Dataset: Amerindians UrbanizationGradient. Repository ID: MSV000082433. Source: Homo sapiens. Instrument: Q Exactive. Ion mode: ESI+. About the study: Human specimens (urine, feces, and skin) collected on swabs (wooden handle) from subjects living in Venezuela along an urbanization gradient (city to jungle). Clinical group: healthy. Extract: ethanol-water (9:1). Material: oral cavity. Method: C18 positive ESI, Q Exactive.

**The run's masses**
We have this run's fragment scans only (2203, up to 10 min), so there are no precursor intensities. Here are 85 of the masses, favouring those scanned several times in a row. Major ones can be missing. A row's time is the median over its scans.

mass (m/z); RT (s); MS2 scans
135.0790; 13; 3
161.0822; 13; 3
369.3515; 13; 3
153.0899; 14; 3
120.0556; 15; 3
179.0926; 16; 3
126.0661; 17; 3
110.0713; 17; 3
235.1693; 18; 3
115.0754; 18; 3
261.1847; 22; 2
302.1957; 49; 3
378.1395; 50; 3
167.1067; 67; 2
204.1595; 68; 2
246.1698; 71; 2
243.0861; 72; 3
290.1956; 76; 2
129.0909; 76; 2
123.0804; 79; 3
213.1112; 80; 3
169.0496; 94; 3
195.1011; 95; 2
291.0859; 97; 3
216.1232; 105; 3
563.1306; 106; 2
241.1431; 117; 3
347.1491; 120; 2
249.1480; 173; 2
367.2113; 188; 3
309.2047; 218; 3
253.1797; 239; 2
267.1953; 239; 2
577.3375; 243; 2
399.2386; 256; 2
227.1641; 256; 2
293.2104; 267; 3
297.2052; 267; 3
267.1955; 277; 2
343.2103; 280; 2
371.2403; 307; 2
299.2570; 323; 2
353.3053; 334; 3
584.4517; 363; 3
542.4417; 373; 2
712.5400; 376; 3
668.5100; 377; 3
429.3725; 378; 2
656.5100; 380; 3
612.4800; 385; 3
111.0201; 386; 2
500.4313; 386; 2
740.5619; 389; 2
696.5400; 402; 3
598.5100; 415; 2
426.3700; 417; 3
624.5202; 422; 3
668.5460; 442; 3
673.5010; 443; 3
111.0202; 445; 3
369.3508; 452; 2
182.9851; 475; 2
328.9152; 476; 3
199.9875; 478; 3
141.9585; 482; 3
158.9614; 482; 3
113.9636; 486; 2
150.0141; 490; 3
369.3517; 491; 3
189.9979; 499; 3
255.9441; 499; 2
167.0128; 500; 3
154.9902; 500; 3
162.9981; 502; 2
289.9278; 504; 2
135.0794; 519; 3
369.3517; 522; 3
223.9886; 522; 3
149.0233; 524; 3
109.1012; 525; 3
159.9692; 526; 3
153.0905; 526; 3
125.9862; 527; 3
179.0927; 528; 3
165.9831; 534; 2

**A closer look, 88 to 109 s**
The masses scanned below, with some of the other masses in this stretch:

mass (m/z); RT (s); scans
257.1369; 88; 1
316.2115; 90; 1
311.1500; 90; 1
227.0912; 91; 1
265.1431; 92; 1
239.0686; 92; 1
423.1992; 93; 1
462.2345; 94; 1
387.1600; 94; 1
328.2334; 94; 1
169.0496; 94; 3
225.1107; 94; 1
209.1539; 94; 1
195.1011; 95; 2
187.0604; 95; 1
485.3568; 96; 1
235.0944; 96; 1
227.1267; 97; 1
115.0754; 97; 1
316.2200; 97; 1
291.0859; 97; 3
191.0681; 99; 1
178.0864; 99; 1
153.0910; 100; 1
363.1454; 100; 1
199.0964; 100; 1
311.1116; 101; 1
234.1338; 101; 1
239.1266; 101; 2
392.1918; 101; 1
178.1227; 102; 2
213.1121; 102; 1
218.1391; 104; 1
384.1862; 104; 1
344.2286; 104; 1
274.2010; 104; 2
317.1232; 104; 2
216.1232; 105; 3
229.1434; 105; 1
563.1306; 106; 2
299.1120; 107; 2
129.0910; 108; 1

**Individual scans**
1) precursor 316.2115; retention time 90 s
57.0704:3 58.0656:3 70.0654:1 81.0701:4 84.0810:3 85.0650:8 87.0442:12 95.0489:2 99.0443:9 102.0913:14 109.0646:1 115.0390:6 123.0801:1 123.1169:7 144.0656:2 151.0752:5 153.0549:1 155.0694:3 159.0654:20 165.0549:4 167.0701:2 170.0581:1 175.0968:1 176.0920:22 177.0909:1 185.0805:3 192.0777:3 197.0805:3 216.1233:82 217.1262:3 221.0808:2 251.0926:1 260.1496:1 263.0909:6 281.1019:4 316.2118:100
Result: Tentatively COC(=O)CCC(=O)OCCN1C(C)(C)CC(O)CC1(C)C (C16H29NO5, [M+H]+). Confidence 0.62.
Assigned peaks: 316.2118: C16H30NO5+ precursor; 216.1233: C10H18NO4+; 176.0920: C7H14NO4+; 165.0549: C9H9O3+; 159.0654: C7H11O4+; 151.0752: C9H11O2+; 123.1169: C9H15+; 115.0390: C5H7O3+; 102.0913: C5H12NO+; 99.0443: C5H7O2+; 87.0442: C4H7O2+; 85.0650: C5H9O+; 84.0810: C5H10N+; 81.0701: C6H9+
Ranked candidates for C16H29NO5 [M+H]+: COC(=O)CCC(=O)OCCN1C(C)(C)CC(O)CC1(C)C: 0.62; C=C(CC(=O)OC)OOCCN1C(C)(C)CC(O)CC1(C)C: 0.06; COC(=O)CCC(=O)OCCN1C(C)(C)CCC(O)C1(C)C: 0.03; not listed: 0.29

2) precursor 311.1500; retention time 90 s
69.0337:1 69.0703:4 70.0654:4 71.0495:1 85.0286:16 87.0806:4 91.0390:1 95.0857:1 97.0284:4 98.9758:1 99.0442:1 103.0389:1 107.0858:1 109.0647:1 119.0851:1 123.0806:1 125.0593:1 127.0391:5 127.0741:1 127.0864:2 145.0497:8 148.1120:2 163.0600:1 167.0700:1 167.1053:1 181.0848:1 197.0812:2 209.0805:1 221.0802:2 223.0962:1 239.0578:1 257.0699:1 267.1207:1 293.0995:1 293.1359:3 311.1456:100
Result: Fragments with one fitting formula: 148.1120 C10H14N+, 119.0851 C9H11+, 107.0858 C8H11+, 103.0389 C4H7O3+, 95.0857 C7H11+, 91.0390 C3H7O3+, 85.0286 C4H5O2+, 71.0495 C4H7O+, 70.0654 C4H8N+, 69.0703 C5H9+. Often a marker: 70.0654 (proline immonium); isomers are possible.

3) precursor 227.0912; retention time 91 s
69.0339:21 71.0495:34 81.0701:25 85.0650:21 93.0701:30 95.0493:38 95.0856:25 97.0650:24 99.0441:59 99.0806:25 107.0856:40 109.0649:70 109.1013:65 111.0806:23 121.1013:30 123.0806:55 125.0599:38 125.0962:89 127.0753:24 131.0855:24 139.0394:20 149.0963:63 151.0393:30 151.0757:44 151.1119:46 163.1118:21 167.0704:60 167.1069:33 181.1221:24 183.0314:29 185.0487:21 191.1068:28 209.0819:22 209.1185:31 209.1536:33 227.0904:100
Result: Losses from the precursor: H2O to 209.0819, C2H4O2 to 167.0704, C5H8O4 to 95.0493. Fragments with one fitting formula: 139.0394 C7H7O3+, 109.1013 C8H13+, 107.0856 C8H11+, 95.0856 C7H11+, 93.0701 C7H9+, 81.0701 C6H9+, 71.0495 C4H7O+, 69.0339 C4H5O+.

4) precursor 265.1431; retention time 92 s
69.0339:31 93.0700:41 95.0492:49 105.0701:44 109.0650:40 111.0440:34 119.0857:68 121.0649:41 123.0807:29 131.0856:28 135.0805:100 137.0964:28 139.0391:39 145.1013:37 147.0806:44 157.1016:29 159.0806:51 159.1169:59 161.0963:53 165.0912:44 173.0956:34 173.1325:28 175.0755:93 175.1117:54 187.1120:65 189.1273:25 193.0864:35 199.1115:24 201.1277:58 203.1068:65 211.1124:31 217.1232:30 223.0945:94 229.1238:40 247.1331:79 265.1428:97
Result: Losses from the precursor: H2O to 247.1331, 3 H2O to 211.1124, CH2O2 + H2O to 201.1277, C6H10O4 to 119.0857. Fragments with one fitting formula: 173.1325 C13H17+, 159.1169 C12H15+, 157.1016 C12H13+, 145.1013 C11H13+, 131.0856 C10H11+, 119.0857 C9H11+, 105.0701 C8H9+, 93.0700 C7H9+, 69.0339 C4H5O+.

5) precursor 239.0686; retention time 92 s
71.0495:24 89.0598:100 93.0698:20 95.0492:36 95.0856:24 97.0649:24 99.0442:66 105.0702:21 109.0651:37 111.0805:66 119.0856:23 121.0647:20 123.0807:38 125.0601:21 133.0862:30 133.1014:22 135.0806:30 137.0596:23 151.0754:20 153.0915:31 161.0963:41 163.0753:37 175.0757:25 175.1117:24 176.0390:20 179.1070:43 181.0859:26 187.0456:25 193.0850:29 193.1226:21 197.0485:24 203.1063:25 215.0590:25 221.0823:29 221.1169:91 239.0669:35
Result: C10H16KO4+; most likely C10H16O4 as [M+K]+. No structure assigned. Confidence 0.77.
Assigned peaks: 239.0669: C10H16KO4+ precursor; 181.0859: C10H13O3+; 163.0753: C10H11O2+; 153.0915: C9H13O2+ (loss of CH3KO2); 151.0754: C9H11O2+; 137.0596: C8H9O2+; 125.0601: C7H9O2+; 121.0647: C8H9O+; 119.0856: C9H11+; 111.0805: C7H11O+; 109.0651: C7H9O+; 105.0702: C8H9+; 99.0442: C5H7O2+; 97.0649: C6H9O+; 95.0856: C7H11+; 95.0492: C6H7O+; 93.0698: C7H9+; 89.0598: C4H9O2+; 71.0495: C4H7O+

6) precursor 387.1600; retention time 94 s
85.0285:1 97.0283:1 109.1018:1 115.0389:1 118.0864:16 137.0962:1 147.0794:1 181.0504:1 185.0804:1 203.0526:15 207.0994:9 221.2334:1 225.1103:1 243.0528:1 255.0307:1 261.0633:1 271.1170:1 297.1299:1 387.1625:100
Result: Best ion formula, uncertain: C16H28NaO9+. A better scan would help confirm this. Confidence 0.72.
Assigned peaks: 387.1625: C16H28NaO9+ precursor; 297.1299: C13H22NaO6+ (loss of C3H6O3); 207.0994: C10H16NaO3+; 203.0526: C6H12NaO6+; 185.0804: C9H13O4+; 181.0504: C9H9O4+; 97.0283: C5H5O2+; 85.0285: C4H5O2+

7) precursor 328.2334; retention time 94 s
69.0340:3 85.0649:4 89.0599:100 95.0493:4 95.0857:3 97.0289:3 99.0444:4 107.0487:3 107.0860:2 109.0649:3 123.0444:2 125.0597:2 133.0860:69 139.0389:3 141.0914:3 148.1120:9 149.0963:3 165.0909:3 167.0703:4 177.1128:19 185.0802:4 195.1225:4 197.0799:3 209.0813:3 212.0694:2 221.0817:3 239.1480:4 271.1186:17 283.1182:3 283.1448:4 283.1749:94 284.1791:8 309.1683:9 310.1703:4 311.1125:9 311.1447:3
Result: Tentatively CCOCCOCCOCCOCCOCCOCCO (C14H30O7, [M+NH4]+). Confidence 0.59. Class: Organooxygen compounds.
Assigned peaks: 283.1749: C12H27O7+ (loss of C2H7N); 239.1480: C10H23O6+ (loss of C4H11NO); 195.1225: C8H19O5+; 177.1128: C8H17O4+; 99.0444: C5H7O2+; 89.0599: C4H9O2+; 85.0649: C5H9O+
Ranked candidates for C14H30O7 [M+NH4]+: CCOCCOCCOCCOCCOCCOCCO: 0.59; not listed: 0.41

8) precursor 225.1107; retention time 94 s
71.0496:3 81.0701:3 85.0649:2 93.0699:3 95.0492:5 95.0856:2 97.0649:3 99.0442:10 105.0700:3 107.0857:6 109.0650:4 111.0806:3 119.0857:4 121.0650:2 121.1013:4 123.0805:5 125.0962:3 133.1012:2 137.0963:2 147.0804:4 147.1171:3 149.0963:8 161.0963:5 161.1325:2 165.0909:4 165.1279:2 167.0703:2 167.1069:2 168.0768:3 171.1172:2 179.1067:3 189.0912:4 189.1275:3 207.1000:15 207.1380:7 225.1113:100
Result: The ion is C12H17O4+. Confidence 1.00.
Assigned peaks: 225.1113: C12H17O4+ precursor; 189.0912: C12H13O2+ (loss of 2 H2O); 179.1067: C11H15O2+ (loss of CH2O2); 167.1069: C10H15O2+ (loss of C2H2O2); 167.0703: C9H11O3+ (loss of C3H6O); 165.0909: C10H13O2+ (loss of C2H4O2); 161.0963: C11H13O+ (loss of CH2O2 + H2O); 147.1171: C11H15+ (loss of CH2O4); 147.0804: C10H11O+ (loss of C2H6O3); 137.0963: C9H13O+ (loss of C3H4O3); 121.0650: C8H9O+; 119.0857: C9H11+; 111.0806: C7H11O+; 109.0650: C7H9O+; 107.0857: C8H11+; 105.0700: C8H9+; 99.0442: C5H7O2+; 97.0649: C6H9O+; 95.0856: C7H11+; 95.0492: C6H7O+; 93.0699: C7H9+; 85.0649: C5H9O+; 81.0701: C6H9+; 71.0496: C4H7O+

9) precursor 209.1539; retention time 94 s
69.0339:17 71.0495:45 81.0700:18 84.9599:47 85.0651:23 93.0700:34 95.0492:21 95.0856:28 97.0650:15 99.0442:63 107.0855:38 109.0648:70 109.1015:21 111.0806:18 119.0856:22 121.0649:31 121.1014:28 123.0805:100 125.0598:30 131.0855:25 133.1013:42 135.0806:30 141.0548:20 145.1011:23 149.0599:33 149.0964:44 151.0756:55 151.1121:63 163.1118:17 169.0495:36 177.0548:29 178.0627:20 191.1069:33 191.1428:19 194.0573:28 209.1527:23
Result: C13H21O2+; most likely C13H20O2 as [M+H]+. No structure assigned. Confidence 0.75.
Assigned peaks: 209.1527: C13H21O2+ precursor; 191.1428: C13H19O+ (loss of H2O); 163.1118: C11H15O+ (loss of C2H6O); 151.1121: C10H15O+ (loss of C3H6O); 151.0756: C9H11O2+ (loss of C4H10); 145.1011: C11H13+; 131.0855: C10H11+; 125.0598: C7H9O2+ (loss of C6H12); 121.0649: C8H9O+ (loss of C5H12O); 119.0856: C9H11+ (loss of C4H10O2); 111.0806: C7H11O+ (loss of C6H10O); 109.1015: C8H13+; 109.0648: C7H9O+; 107.0855: C8H11+; 99.0442: C5H7O2+; 97.0650: C6H9O+; 95.0856: C7H11+; 95.0492: C6H7O+; 93.0700: C7H9+; 85.0651: C5H9O+; 81.0700: C6H9+; 71.0495: C4H7O+; 69.0339: C4H5O+
Ranked candidates for C13H20O2 [M+H]+: CC(=O)C=CC12OC1(C)CCCC2(C)C: 0.10; CC(=O)C=CC1C(C)=CC(O)CC1(C)C: 0.06; not listed: 0.84

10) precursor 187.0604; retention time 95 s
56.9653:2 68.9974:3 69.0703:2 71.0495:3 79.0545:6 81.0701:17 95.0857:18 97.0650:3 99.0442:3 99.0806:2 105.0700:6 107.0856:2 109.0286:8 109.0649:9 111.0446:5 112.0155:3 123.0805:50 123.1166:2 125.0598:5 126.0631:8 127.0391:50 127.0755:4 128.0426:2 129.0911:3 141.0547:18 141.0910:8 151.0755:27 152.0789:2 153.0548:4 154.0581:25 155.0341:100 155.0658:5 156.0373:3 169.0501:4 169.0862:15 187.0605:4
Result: C8H11O5+; most likely C8H10O5 as [M+H]+. No structure assigned. Confidence 0.81.
Assigned peaks: 187.0605: C8H11O5+ precursor; 155.0341: C7H7O4+ (loss of CH4O); 141.0547: C7H9O3+ (loss of CH2O2); 127.0391: C6H7O3+ (loss of C2H4O2); 125.0598: C7H9O2+ (loss of CH2O3); 111.0446: C6H7O2+ (loss of C2H4O3); 109.0649: C7H9O+ (loss of CH2O4); 109.0286: C6H5O2+ (loss of C2H6O3); 81.0701: C6H9+; 79.0545: C6H7+
Ranked candidates for C8H10O5 [M+H]+: methyl 2-(3-methoxy-5-oxo-2H-furan-2-yl)acetate, COC(=O)CC1OC(=O)C=C1OC: 0.18; not listed: 0.82

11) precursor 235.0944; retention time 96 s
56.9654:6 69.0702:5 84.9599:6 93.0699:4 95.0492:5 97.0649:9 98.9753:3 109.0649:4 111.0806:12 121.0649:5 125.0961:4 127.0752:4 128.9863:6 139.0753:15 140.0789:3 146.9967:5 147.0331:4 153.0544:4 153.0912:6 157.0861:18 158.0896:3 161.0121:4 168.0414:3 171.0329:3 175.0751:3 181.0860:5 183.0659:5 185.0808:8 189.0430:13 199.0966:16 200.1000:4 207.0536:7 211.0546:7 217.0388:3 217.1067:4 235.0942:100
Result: Best ion formula, uncertain: C11H16NaO4+. Confidence 0.59.
Assigned peaks: 235.0942: C11H16NaO4+ precursor; 199.0966: C10H15O4+ (loss of CHNa); 185.0808: C9H13O4+ (loss of C2H3Na); 183.0659: C9H11O4+ (loss of C2H5Na); 181.0860: C10H13O3+ (loss of CH3NaO); 175.0751: C11H11O2+; 157.0861: C8H13O3+ (loss of C3H3NaO); 153.0912: C9H13O2+ (loss of C2H3NaO2); 153.0544: C8H9O3+ (loss of C3H7NaO); 139.0753: C8H11O2+ (loss of C3H5NaO2); 127.0752: C7H11O2+; 121.0649: C8H9O+; 111.0806: C7H11O+; 109.0649: C7H9O+; 97.0649: C6H9O+; 95.0492: C6H7O+; 93.0699: C7H9+; 69.0702: C5H9+

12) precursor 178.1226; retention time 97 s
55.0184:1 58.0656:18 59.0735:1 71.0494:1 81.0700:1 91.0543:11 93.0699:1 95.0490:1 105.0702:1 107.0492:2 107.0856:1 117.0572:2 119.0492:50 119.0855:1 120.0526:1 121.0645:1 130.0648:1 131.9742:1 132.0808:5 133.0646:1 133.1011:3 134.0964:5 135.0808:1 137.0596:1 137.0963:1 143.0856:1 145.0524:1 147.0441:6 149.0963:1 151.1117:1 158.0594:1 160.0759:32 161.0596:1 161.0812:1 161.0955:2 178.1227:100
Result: C11H16NO+; most likely C11H16NO as [M]+. No structure assigned. Confidence 0.77.
Assigned peaks: 178.1227: C11H16NO+ precursor; 134.0964: C9H12N+ (loss of C2H4O); 132.0808: C9H10N+ (loss of C2H6O); 119.0492: C8H7O+ (loss of C3H9N); 91.0543: C7H7+ (loss of C4H9NO); 58.0656: C3H8N+
Ranked candidates for C11H16NO [M]+: (2-formylphenyl)methyl-trimethylazanium, C[N+](C)(C)Cc1ccccc1C=O: 0.19; (3-formylphenyl)methyl-trimethylazanium, C[N+](C)(C)Cc1cccc(C=O)c1: 0.05; trimethyl(phenacyl)azanium, C[N+](C)(C)CC(=O)c1ccccc1: 0.03; not listed: 0.73

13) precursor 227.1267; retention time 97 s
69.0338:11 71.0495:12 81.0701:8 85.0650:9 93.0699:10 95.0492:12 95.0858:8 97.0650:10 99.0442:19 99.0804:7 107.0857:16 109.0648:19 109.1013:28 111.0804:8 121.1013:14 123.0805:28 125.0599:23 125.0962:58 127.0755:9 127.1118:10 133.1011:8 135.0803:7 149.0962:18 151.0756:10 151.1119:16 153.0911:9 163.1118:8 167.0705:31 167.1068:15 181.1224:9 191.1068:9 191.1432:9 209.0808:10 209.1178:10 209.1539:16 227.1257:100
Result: Losses from the precursor: 2 H2O to 191.1068, CH2O2 to 181.1224, C2H4O2 to 167.1068, CH2O2 + H2O to 163.1118. Fragments with one fitting formula: 109.1013 C8H13+, 107.0857 C8H11+, 95.0858 C7H11+, 93.0699 C7H9+, 81.0701 C6H9+, 71.0495 C4H7O+, 69.0338 C4H5O+.

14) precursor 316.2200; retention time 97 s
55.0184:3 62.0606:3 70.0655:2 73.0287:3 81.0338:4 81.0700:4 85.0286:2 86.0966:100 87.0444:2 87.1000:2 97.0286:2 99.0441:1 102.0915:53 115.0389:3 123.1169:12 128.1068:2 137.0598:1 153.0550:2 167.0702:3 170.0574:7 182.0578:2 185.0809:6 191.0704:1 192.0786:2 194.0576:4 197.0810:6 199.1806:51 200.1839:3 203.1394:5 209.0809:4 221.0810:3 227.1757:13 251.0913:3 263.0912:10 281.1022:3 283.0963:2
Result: Fragments with one fitting formula: 86.0966 C5H12N+. Often a marker: 86.0966 (leucine or isoleucine immonium); isomers are possible.

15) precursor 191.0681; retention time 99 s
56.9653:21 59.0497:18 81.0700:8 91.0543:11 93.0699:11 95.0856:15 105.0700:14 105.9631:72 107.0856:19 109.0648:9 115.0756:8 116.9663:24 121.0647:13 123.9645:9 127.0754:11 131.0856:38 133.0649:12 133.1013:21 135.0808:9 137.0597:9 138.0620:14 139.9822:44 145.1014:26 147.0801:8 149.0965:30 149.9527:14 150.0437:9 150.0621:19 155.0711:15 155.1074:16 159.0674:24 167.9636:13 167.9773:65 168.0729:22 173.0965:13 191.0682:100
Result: Best ion formula, uncertain: C9H12NaO3+. A better scan would help confirm this. Much of the strong signal is not assigned to this ion.

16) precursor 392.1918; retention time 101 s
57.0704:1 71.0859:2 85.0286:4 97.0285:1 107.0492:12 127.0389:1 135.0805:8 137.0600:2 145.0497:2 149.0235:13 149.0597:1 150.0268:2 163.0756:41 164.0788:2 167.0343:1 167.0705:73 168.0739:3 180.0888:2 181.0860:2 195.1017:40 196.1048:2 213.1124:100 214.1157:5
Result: Tentatively Dihydrosyringin, COc1cc(CCCO)cc(OC)c1OC1OC(CO)C(O)C(O)C1O or a related isomer (C17H26O9, [M+NH4]+). Confidence 0.62. Class: Organooxygen compounds.
Assigned peaks: 213.1124: C11H17O4+; 195.1017: C11H15O3+; 167.0705: C9H11O3+; 163.0756: C10H11O2+; 149.0235: C8H5O3+; 107.0492: C7H7O+; 85.0286: C4H5O2+

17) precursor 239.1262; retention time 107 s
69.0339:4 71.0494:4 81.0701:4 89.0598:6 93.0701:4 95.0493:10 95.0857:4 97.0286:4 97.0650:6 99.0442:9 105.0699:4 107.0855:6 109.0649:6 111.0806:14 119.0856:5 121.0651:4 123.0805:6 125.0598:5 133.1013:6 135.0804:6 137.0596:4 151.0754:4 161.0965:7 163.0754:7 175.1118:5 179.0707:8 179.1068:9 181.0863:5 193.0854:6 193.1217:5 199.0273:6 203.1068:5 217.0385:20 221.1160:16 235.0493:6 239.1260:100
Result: Losses from the precursor: H2O to 221.1160, CH2O2 to 193.1217, C2H6O to 193.0854. Fragments with one fitting formula: 119.0856 C9H11+, 107.0855 C8H11+, 105.0699 C8H9+, 95.0857 C7H11+, 93.0701 C7H9+, 89.0598 C4H9O2+, 81.0701 C6H9+, 71.0494 C4H7O+, 69.0339 C4H5O+. Often a marker: 89.0598 (polyethylene glycol unit); isomers are possible.

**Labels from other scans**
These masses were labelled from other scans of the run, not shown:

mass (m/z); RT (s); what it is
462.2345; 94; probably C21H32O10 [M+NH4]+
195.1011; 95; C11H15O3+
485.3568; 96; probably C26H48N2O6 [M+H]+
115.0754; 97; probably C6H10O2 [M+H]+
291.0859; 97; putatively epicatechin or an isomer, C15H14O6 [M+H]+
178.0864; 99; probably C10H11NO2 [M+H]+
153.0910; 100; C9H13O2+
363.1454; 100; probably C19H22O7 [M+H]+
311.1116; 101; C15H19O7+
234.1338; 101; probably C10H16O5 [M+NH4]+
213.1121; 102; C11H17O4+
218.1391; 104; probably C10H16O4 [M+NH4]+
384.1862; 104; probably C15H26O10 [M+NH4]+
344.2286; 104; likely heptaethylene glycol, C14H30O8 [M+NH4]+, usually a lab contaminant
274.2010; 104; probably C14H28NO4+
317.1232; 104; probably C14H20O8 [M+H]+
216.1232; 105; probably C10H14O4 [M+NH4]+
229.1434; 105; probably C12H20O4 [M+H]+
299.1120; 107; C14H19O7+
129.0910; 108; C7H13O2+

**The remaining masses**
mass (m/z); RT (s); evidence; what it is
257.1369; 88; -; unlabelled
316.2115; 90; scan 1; tentatively COC(=O)CCC(=O)OCCN1C(C)(C)CC(O)CC1(C)C, C16H29NO5 [M+H]+, usually a lab contaminant
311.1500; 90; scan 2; unlabelled
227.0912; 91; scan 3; unlabelled
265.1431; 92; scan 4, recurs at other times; unlabelled (perhaps background, or a peak's tail)
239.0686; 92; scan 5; probably C10H16O4 [M+K]+
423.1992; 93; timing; probably [2M+Na]+ of the molecule that gives 239.0686 (C10H16O4)
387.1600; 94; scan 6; tentatively C16H28NaO9+
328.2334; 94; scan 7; tentatively CCOCCOCCOCCOCCOCCOCCO, C14H30O7 [M+NH4]+, usually a lab contaminant
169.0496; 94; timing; probably [M+H-H2O]+ of the molecule that gives 187.0604 (C8H10O5)
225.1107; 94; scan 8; C12H17O4+
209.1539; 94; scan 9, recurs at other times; probably C13H20O2 [M+H]+ (perhaps background, or a peak's tail)
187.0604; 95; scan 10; probably C8H10O5 [M+H]+
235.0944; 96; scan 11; tentatively C11H16NaO4+
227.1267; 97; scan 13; unlabelled
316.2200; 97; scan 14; unlabelled
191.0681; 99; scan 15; tentatively C9H12NaO3+ (the spectrum may be mixed)
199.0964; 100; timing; probably [M+H-H2O]+ of the molecule that gives 234.1338 (C10H16O5)
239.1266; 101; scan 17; unlabelled
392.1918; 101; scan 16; tentatively Dihydrosyringin or an isomer, C17H26O9 [M+NH4]+
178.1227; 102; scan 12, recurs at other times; probably C11H16NO [M]+ (perhaps background, or a peak's tail)
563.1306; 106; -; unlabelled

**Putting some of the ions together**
- At 92 s, 2 masses probably come from one molecule, C10H16O4: 239.0686 [M+K]+ and 423.1992 [2M+Na]+.
- At 95 s, 2 masses probably come from one molecule, C8H10O5: 187.0604 [M+H]+ and 169.0496 [M+H-H2O]+.
- At 101 s, 2 masses probably come from one molecule, C10H16O5: 234.1338 [M+NH4]+ and 199.0964 [M+H-H2O]+.